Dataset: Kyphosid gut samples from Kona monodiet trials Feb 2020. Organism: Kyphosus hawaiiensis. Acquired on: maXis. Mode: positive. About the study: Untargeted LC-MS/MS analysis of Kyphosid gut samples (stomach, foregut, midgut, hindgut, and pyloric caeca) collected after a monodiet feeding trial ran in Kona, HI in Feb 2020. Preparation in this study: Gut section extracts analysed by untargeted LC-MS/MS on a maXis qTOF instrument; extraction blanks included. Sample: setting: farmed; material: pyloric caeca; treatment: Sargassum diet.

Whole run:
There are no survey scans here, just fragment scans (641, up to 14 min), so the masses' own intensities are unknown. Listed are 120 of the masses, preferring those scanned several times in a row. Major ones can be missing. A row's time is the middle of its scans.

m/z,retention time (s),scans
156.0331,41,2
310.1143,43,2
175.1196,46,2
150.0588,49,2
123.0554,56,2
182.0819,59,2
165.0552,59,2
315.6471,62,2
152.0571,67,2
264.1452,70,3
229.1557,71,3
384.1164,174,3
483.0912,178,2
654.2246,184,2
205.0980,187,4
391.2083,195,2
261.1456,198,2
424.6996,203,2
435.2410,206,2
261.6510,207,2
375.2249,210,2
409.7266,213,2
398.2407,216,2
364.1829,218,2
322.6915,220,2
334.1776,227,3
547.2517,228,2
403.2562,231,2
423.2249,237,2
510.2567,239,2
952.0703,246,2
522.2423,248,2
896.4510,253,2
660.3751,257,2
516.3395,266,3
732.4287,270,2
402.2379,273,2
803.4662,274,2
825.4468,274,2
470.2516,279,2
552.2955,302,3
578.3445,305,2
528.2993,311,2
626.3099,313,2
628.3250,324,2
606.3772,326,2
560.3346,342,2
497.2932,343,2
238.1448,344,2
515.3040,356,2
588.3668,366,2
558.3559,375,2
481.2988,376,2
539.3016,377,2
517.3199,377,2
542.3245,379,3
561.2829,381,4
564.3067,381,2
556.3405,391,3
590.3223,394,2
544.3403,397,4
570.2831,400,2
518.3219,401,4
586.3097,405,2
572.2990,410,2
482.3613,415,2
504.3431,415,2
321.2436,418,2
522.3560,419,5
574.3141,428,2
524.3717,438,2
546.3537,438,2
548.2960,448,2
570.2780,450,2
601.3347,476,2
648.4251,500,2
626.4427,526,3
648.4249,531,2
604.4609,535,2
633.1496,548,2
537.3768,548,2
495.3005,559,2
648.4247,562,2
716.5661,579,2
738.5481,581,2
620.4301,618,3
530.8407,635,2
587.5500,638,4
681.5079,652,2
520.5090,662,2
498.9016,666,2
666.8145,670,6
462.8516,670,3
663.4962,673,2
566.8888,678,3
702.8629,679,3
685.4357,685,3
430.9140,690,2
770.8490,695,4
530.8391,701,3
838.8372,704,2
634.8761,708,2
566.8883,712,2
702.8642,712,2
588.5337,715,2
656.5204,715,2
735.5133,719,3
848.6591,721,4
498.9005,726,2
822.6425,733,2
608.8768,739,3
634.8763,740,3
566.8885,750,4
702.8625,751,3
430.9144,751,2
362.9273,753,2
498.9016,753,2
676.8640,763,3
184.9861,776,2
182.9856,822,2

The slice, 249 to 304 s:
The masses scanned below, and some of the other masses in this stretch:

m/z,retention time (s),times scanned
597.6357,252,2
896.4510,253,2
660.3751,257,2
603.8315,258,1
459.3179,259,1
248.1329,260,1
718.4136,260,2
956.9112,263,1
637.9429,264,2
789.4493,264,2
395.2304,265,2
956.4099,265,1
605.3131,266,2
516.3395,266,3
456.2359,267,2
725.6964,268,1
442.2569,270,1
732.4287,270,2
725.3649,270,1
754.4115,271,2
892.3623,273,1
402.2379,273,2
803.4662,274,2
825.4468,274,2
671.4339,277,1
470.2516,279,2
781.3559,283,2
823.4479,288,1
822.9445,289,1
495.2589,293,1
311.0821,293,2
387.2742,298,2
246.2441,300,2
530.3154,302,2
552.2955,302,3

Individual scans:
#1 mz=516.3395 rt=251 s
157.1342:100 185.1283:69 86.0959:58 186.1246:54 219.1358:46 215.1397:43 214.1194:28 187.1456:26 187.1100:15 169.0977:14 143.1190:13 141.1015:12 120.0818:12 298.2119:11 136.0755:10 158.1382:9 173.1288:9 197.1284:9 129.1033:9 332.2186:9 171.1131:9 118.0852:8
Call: Likely formula C24H45N5O7 ([M+H]+, ion C24H46N5O7+). Estimated probability 0.95. Class: Carboxylic acids and derivatives.
Assigned peaks: 332.2186: C15H30N3O5+ | 298.2119: C15H28N3O3+ | 219.1358: C12H17N3O+• | 215.1397: C10H19N2O3+ | 214.1194: C9H16N3O3+ | 197.1284: C10H17N2O2+ | 187.1100: C11H13N3+• | 186.1246: C8H16N3O2+ | 185.1283: C9H17N2O2+ | 173.1288: C8H17N2O2+ | 171.1131: C8H15N2O2+ | 169.0977: C8H13N2O2+ | 157.1342: C8H17N2O+ | 143.1190: C7H15N2O+ | 141.1015: C7H13N2O+ | 136.0755: C8H10NO+ | 129.1033: C6H13N2O+ | 120.0818: C8H10N+ | 86.0959: C5H12N+
Ranked candidates for C24H45N5O7 [M+H]+: CC(C)CC(NC(=O)C(C)N)C(=O)NC(CC(C)C)C(=O)NC(C(=O)NC(C(=O)O)C(C)C)C(C)O (in silico) (8%) | CCC(C)C(NC(=O)C(C)N)C(=O)NC(CC(C)C)C(=O)NC(C(=O)NC(C(=O)O)C(C)C)C(C)O (in silico) (5%) | not listed (87%)

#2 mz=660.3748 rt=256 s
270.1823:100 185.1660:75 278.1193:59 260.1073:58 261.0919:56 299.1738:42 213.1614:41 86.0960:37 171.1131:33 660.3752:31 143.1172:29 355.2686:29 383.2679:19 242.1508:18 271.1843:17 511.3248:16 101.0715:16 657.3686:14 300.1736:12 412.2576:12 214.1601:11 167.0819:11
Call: Low-mass fragments fit 101.0715 C4H9N2O+, 86.0960 C5H12N+.

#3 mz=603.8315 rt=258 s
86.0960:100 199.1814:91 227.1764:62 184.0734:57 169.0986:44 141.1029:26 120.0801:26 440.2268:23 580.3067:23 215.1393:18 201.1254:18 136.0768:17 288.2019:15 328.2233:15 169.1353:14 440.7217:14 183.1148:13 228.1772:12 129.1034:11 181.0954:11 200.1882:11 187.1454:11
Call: Low-mass fragments fit 141.1029 C7H13N2O+, 136.0768 C8H10NO+, 129.1034 C6H13N2O+, 86.0960 C5H12N+.

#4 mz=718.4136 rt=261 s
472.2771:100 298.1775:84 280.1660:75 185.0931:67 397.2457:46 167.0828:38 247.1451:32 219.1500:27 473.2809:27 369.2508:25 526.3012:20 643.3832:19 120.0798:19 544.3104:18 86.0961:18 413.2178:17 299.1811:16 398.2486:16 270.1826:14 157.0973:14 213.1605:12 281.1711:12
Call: Likely formula C35H55N7O9 ([M+H]+, ion C35H56N7O9+). Estimated probability 0.95. Class: Polypeptides.
Assigned peaks: 643.3832: C33H51N6O7+ (C2H5NO2 lost) | 472.2771: C21H38N5O7+ | 280.1660: C14H22N3O3+ | 247.1451: C14H19N2O2+ | 219.1500: C13H19N2O+ | 213.1605: C11H21N2O2+ | 185.0931: C8H13N2O3+ | 157.0973: C7H13N2O2+ | 120.0798: C8H10N+ | 86.0961: C5H12N+
Ranked candidates for C35H55N7O9 [M+H]+: CC(C)CC(NC(=O)C(CO)NC(=O)C1CCCN1C(=O)C(Cc1ccccc1)NC(=O)C(N)C(C)C)C(=O)NC(C(=O)NCC(=O)O)C(C)C (in silico) (14%) | not listed (86%)

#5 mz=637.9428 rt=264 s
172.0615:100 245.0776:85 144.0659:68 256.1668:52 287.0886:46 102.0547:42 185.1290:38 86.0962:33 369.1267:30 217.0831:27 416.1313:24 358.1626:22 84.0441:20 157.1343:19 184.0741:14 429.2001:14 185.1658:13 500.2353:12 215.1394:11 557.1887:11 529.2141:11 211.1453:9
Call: Low-mass fragments fit 157.1343 C8H17N2O+, 144.0659 C6H10NO3+, 102.0547 C4H8NO2+, 86.0962 C5H12N+, 84.0441 C4H6NO+.

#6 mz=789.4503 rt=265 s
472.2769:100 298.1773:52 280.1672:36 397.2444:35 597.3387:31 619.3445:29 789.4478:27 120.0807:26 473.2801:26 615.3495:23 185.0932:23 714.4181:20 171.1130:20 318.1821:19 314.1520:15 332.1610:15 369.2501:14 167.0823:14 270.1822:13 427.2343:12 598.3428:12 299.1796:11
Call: Likely formula C38H60N8O10 ([M+H]+, ion C38H61N8O10+). Estimated probability 0.96.
Assigned peaks: 789.4478: precursor | 714.4181: C36H56N7O8+ (C2H5NO2 lost) | 472.2769: C21H38N5O7+ | 318.1821: C17H24N3O3+ | 270.1822: C13H24N3O3+ | 185.0932: C8H13N2O3+ | 171.1130: C8H15N2O2+ | 167.0823: C8H11N2O2+ | 120.0807: C8H10N+

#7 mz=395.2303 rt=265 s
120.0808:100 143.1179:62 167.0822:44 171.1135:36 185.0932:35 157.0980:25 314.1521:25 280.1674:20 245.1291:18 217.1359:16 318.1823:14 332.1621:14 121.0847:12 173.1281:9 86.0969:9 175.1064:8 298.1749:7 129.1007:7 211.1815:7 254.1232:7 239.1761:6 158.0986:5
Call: Low-mass fragments fit 120.0808 C8H10N+, 86.0969 C5H12N+.

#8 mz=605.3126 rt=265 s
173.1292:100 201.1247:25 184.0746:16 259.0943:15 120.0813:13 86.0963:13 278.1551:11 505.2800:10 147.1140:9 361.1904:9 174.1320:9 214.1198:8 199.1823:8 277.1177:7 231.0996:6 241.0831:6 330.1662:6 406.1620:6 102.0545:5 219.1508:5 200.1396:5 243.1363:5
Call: Low-mass fragments fit 120.0813 C8H10N+, 86.0963 C5H12N+.

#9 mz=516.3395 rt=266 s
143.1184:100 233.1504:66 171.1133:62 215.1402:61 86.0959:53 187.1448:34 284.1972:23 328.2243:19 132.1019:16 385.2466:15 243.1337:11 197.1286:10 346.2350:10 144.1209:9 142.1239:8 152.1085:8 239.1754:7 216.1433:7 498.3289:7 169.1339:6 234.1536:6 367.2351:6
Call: Likely formula C24H45N5O7 ([M+H]+, ion C24H46N5O7+). Estimated probability 0.97.
Assigned peaks: 498.3289: C24H44N5O6+ (H2O lost) | 367.2351: C18H31N4O4+ | 346.2350: C16H32N3O5+ | 328.2243: C16H30N3O4+ | 284.1972: C14H26N3O3+ | 243.1337: C11H19N2O4+ | 239.1754: C13H23N2O2+ | 233.1504: C10H21N2O4+ | 215.1402: C10H19N2O3+ | 197.1286: C10H17N2O2+ | 187.1448: C9H19N2O2+ | 171.1133: C8H15N2O2+ | 169.1339: C9H17N2O+ | 143.1184: C7H15N2O+ | 142.1239: C8H16NO+ | 132.1019: C6H14NO2+ | 86.0959: C5H12N+

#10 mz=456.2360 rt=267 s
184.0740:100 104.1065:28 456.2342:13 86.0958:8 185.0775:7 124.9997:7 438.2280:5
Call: Tentatively the lipid LPC 11:1;O2 (C19H38NO9P, [M+H]+). Estimated probability 0.74.
Assigned peaks: 456.2342: precursor | 438.2280: C19H37NO8P+ (H2O lost) | 184.0740: C5H15NO4P+ | 124.9997: C2H6O4P+ | 104.1065: C5H14NO+ | 86.0958: C5H12N+

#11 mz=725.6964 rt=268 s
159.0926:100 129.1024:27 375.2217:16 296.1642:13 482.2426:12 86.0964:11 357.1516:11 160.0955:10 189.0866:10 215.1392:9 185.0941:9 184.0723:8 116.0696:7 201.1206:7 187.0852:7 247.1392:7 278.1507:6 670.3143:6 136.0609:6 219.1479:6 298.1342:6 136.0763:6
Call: Formula candidates: C48H89N2O2+ 0.11. Low-mass fragments fit 136.0763 C8H10NO+, 116.0696 C5H10NO2+, 86.0964 C5H12N+.

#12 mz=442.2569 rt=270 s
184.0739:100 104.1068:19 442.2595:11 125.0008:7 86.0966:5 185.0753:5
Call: Tentatively the lipid LPC 11:0;O (C19H40NO8P, [M+H]+). Estimated probability 0.62.
Assigned peaks: 442.2595: precursor | 184.0739: C5H15NO4P+ | 125.0008: C2H6O4P+ | 104.1068: C5H14NO+ | 86.0966: C5H12N+

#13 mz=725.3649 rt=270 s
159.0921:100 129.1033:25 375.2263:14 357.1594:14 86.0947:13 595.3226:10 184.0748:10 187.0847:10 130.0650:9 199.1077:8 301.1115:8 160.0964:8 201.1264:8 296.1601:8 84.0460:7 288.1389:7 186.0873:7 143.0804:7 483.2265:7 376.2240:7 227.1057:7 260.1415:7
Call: Low-mass fragments fit 130.0650 C9H8N+, 129.1033 C6H13N2O+.

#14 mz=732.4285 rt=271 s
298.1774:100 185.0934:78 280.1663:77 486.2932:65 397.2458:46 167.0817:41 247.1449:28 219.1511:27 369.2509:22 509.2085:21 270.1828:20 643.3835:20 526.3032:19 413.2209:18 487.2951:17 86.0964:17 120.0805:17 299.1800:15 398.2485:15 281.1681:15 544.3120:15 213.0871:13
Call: Ion formula probably C36H58N7O9+. Estimated probability 0.69.
Assigned peaks: 643.3835: C33H51N6O7+ (C3H7NO2 lost) | 509.2085: C22H31N5O9+• | 413.2209: C22H29N4O4+ | 280.1663: C14H22N3O3+ | 247.1449: C14H19N2O2+ | 185.0934: C8H13N2O3+ | 167.0817: C8H11N2O2+ | 120.0805: C8H10N+ | 86.0964: C5H12N+

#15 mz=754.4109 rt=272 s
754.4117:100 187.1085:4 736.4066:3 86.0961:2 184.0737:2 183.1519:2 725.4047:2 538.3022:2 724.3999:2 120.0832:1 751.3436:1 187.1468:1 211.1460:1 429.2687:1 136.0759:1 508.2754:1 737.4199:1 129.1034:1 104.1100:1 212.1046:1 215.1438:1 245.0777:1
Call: Precursor loses CH2O to 724.3999. Low-mass fragments fit 129.1034 C6H13N2O+, 86.0961 C5H12N+.

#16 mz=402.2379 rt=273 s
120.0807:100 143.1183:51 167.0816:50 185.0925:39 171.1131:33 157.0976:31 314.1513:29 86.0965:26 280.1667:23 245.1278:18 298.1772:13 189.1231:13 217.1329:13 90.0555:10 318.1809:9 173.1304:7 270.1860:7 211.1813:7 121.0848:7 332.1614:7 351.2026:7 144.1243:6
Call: Low-mass fragments fit 120.0807 C8H10N+, 90.0555 C3H8NO2+, 86.0965 C5H12N+.

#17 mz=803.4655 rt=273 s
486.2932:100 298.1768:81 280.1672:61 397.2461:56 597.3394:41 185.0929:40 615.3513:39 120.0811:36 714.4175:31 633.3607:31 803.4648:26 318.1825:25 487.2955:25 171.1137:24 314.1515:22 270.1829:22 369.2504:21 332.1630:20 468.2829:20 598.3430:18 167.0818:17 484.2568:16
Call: Low-mass fragments fit 120.0811 C8H10N+.

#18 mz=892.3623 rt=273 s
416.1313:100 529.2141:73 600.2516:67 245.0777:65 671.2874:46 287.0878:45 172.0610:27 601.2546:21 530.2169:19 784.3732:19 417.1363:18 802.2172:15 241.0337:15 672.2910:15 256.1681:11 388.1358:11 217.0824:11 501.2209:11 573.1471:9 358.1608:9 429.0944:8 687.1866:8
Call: Unassigned.

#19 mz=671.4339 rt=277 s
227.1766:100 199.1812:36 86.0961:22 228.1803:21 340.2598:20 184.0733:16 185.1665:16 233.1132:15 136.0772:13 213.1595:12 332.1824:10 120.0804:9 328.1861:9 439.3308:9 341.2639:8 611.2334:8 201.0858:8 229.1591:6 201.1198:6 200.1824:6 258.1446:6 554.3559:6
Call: Low-mass fragments fit 120.0804 C8H10N+, 86.0961 C5H12N+.

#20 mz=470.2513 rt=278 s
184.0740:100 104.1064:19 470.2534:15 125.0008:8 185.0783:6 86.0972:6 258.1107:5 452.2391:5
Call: Tentatively the lipid LPC 12:1;O2 (C20H40NO9P, [M+H]+). Estimated probability 0.55.
Assigned peaks: 470.2534: precursor | 452.2391: C20H39NO8P+ (H2O lost) | 258.1107: C8H21NO6P+ | 184.0740: C5H15NO4P+ | 125.0008: C2H6O4P+ | 104.1064: C5H14NO+ | 86.0972: C5H12N+

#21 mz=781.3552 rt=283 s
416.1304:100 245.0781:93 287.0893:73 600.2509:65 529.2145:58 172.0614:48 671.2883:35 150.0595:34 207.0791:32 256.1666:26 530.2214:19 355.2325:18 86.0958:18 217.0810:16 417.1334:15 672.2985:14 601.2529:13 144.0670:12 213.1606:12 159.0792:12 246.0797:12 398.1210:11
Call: Low-mass fragments fit 86.0958 C5H12N+.

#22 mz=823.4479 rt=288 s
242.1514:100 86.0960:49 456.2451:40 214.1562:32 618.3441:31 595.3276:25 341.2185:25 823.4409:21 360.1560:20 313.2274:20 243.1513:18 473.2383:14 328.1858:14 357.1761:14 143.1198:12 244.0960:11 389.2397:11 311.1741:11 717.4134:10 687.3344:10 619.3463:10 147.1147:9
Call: Low-mass fragments fit 86.0960 C5H12N+.

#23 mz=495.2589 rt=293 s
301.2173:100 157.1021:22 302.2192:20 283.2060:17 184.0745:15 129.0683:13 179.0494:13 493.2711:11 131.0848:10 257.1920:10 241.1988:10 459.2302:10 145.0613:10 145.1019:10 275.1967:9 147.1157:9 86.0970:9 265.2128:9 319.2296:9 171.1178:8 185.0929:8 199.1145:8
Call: Ion formula probably C26H39O9+. Estimated probability 0.79.
Assigned peaks: 301.2173: C20H29O2+ | 283.2060: C20H27O+ | 179.0494: C13H7O+ | 171.1178: C13H15+ | 157.1021: C12H13+ | 145.1019: C11H13+ | 131.0848: C10H11+

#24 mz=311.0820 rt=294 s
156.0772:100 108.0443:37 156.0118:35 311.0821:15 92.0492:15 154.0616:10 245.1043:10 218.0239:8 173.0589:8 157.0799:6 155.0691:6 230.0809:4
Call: [M+H]+ of C12H14N4O4S, probably Sulfadimethoxine, COc1cc(NS(=O)(=O)c2ccc(N)cc2)nc(OC)n1. Estimated probability 0.79. Class: Benzene and substituted derivatives.
Assigned peaks: 311.0821: precursor | 245.1043: C12H13N4O2+ (H2O2S lost) | 218.0239: C6H8N3O4S+ (piece *S(=O)(=O)Nc1cc(OC)nc(OC)n1) | 156.0772: C6H10N3O2+ (piece *Nc1cc(OC)nc(OC)n1) | 156.0118: C6H6NO2S+ (piece *S(=O)(=O)c1ccc(N)cc1) | 154.0616: C6H8N3O2+ (piece *Nc1cc(OC)nc(OC)n1) | 108.0443: C6H6NO+ | 92.0492: C6H6N+ (piece *c1ccc(N)cc1)
Ranked candidates for C12H14N4O4S [M+H]+: Sulfadimethoxine, COc1cc(NS(=O)(=O)c2ccc(N)cc2)nc(OC)n1 (79%) | sulphamoprine, COc1cc(OC)nc(NS(=O)(=O)c2ccc(N)cc2)n1 (9%) | Sulfadoxine, COc1ncnc(NS(=O)(=O)c2ccc(N)cc2)c1OC (5%) | not listed (7%)

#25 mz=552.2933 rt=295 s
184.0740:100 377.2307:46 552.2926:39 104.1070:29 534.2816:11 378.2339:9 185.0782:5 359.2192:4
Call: Formula candidates: C27H42N3O9+ 0.35. Precursor loses H2O to 534.2816. Low-mass fragments fit 104.1070 C5H14NO+.

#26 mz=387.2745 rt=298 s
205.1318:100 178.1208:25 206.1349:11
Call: Composition C20H36N4NaO2+; not identified further. Estimated probability 0.98.
Assigned peaks: 205.1318: C10H18N2NaO+ | 178.1208: C9H17NNaO+

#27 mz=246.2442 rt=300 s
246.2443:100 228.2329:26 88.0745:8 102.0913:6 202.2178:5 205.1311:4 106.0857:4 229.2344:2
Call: Composition C14H32NO2+; not identified further. Estimated probability 1.00.
Assigned peaks: 246.2443: precursor | 228.2329: C14H30NO+ (H2O lost) | 202.2178: C12H28NO+ (C2H4O lost)

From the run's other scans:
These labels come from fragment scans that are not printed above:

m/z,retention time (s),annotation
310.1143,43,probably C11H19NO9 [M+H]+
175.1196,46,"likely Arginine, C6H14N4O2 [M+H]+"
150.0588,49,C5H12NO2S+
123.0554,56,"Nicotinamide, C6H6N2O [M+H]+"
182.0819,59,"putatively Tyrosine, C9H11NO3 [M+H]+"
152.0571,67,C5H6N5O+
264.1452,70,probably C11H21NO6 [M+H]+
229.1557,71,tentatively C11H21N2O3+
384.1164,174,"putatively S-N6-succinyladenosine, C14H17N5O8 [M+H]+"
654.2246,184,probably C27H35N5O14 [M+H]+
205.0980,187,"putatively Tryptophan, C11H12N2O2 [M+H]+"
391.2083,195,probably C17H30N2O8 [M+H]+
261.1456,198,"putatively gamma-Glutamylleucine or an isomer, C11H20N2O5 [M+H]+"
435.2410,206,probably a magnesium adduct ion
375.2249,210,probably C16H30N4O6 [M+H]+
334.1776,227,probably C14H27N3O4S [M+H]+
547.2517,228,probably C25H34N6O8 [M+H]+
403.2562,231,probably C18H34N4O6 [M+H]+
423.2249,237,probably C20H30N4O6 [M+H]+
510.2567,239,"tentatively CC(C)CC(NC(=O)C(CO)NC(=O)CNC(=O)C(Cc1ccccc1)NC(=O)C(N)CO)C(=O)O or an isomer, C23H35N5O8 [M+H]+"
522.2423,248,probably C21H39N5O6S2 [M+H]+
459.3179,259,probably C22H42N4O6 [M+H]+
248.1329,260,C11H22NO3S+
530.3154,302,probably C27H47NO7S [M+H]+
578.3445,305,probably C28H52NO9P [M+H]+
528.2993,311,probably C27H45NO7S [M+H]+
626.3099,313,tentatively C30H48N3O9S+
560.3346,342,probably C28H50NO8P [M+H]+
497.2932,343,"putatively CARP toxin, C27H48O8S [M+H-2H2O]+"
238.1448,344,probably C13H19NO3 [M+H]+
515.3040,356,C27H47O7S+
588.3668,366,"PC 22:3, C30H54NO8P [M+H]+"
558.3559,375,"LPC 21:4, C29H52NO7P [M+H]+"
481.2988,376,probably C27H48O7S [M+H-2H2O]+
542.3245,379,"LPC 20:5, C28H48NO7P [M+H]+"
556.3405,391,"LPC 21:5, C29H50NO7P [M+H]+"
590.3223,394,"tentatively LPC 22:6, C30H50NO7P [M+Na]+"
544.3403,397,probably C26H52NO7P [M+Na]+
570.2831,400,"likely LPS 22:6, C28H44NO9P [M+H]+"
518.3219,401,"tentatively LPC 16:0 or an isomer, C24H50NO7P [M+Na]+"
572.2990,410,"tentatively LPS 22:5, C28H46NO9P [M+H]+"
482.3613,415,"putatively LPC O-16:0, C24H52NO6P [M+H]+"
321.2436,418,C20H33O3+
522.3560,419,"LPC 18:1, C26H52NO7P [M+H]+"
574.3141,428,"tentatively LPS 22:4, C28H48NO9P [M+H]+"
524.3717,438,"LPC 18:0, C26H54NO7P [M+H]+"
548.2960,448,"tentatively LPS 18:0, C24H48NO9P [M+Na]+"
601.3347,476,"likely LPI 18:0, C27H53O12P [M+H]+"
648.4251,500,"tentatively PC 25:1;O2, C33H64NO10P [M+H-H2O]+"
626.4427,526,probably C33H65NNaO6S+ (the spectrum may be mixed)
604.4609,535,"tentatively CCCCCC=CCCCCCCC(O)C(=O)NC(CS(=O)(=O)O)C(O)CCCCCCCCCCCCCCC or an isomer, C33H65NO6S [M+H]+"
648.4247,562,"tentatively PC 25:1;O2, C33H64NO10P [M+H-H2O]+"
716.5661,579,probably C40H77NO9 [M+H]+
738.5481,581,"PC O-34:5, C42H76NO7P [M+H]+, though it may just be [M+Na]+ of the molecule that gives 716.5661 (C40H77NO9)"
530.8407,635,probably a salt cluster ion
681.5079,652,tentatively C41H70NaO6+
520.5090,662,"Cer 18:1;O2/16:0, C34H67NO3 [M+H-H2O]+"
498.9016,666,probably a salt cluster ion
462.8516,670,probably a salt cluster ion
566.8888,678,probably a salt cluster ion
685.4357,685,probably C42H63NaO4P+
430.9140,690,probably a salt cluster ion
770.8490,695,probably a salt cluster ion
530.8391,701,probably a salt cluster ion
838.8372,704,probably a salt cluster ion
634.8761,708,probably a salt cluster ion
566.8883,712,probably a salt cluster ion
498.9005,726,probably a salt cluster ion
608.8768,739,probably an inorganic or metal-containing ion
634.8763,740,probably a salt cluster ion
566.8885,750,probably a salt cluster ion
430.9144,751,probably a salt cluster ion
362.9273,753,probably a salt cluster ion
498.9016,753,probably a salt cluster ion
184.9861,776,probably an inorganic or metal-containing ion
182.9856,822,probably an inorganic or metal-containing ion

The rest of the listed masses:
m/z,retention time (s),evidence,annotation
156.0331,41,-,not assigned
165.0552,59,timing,probably [M+H-NH3]+ of the molecule that gives 182.0819 (putatively Tyrosine)
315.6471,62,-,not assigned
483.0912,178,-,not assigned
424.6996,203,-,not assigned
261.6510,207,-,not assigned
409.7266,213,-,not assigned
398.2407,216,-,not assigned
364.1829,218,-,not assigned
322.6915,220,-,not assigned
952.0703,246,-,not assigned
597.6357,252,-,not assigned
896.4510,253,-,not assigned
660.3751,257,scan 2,not assigned
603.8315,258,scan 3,not assigned
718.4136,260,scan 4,probably C35H55N7O9 [M+H]+
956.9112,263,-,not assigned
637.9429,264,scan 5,not assigned
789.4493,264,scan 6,probably C38H60N8O10 [M+H]+
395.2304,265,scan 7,not assigned
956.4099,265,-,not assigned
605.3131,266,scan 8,not assigned
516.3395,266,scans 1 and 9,probably C24H45N5O7 [M+H]+
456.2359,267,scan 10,"tentatively LPC 11:1;O2, C19H38NO9P [M+H]+"
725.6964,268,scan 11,not assigned
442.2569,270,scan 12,"tentatively LPC 11:0;O, C19H40NO8P [M+H]+"
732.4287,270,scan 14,tentatively C36H58N7O9+
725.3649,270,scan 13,not assigned
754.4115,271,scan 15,not assigned
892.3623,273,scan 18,not assigned
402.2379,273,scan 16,not assigned
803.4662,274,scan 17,not assigned
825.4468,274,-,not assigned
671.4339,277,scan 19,not assigned
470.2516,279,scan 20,"tentatively LPC 12:1;O2, C20H40NO9P [M+H]+"
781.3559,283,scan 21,not assigned
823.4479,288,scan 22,not assigned
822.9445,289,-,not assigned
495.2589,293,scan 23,tentatively C26H39O9+
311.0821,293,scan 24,"likely Sulfadimethoxine, C12H14N4O4S [M+H]+, often an added standard"
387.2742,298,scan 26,C20H36N4NaO2+
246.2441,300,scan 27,C14H32NO2+
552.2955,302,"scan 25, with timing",probably [M+Na]+ of the molecule that gives 530.3154 (C27H47NO7S)
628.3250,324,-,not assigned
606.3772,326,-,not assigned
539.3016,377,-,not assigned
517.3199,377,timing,probably [M+H]+ of the molecule that gives 481.2988 (C27H48O7S)
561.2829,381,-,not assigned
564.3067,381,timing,probably [M+Na]+ of the molecule that gives 542.3245 (LPC 20:5)
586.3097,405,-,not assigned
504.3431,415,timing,probably [M+Na]+ of the molecule that gives 482.3613 (putatively LPC O-16:0)
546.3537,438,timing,probably [M+Na]+ of the molecule that gives 524.3717 (LPC 18:0)
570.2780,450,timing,probably [M+2Na-H]+ of the molecule that gives 548.2960 (tentatively LPS 18:0)
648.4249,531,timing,probably [M+2Na-H]+ of the molecule that gives 604.4609 (C33H65NO6S)
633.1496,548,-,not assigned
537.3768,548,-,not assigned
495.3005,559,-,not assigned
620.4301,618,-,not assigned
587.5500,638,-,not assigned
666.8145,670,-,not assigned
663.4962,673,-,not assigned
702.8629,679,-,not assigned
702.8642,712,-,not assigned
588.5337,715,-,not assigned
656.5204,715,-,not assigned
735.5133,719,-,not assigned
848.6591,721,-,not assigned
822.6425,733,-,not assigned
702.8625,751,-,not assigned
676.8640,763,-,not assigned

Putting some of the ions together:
- At 59 s, 2 masses probably come from one molecule, putatively Tyrosine (C9H11NO3): 182.0819 [M+H]+ and 165.0552 [M+H-NH3]+.
- At 302 s, 2 masses probably come from one molecule, C27H47NO7S: 530.3154 [M+H]+ and 552.2955 [M+Na]+.
- At 376 s, 2 masses probably come from one molecule, C27H48O7S: 481.2988 [M+H-2H2O]+ and 517.3199 [M+H]+.
- At 379 s, 2 masses probably come from one molecule, LPC 20:5 (C28H48NO7P): 542.3245 [M+H]+ and 564.3067 [M+Na]+.
- At 415 s, 2 masses probably come from one molecule, putatively LPC O-16:0 (C24H52NO6P): 482.3613 [M+H]+ and 504.3431 [M+Na]+.
- At 438 s, 2 masses probably come from one molecule, LPC 18:0 (C26H54NO7P): 524.3717 [M+H]+ and 546.3537 [M+Na]+.
- At 448 s, 2 masses probably come from one molecule, tentatively LPS 18:0 (C24H48NO9P): 548.2960 [M+Na]+ and 570.2780 [M+2Na-H]+.
- At 535 s, 2 masses probably come from one molecule, tentatively CCCCCC=CCCCCCCC(O)C(=O)NC(CS(=O)(=O)O)C(O)CCCCCCCCCCCCCCC or an isomer (C33H65NO6S): 604.4609 [M+H]+ and 648.4249 [M+2Na-H]+.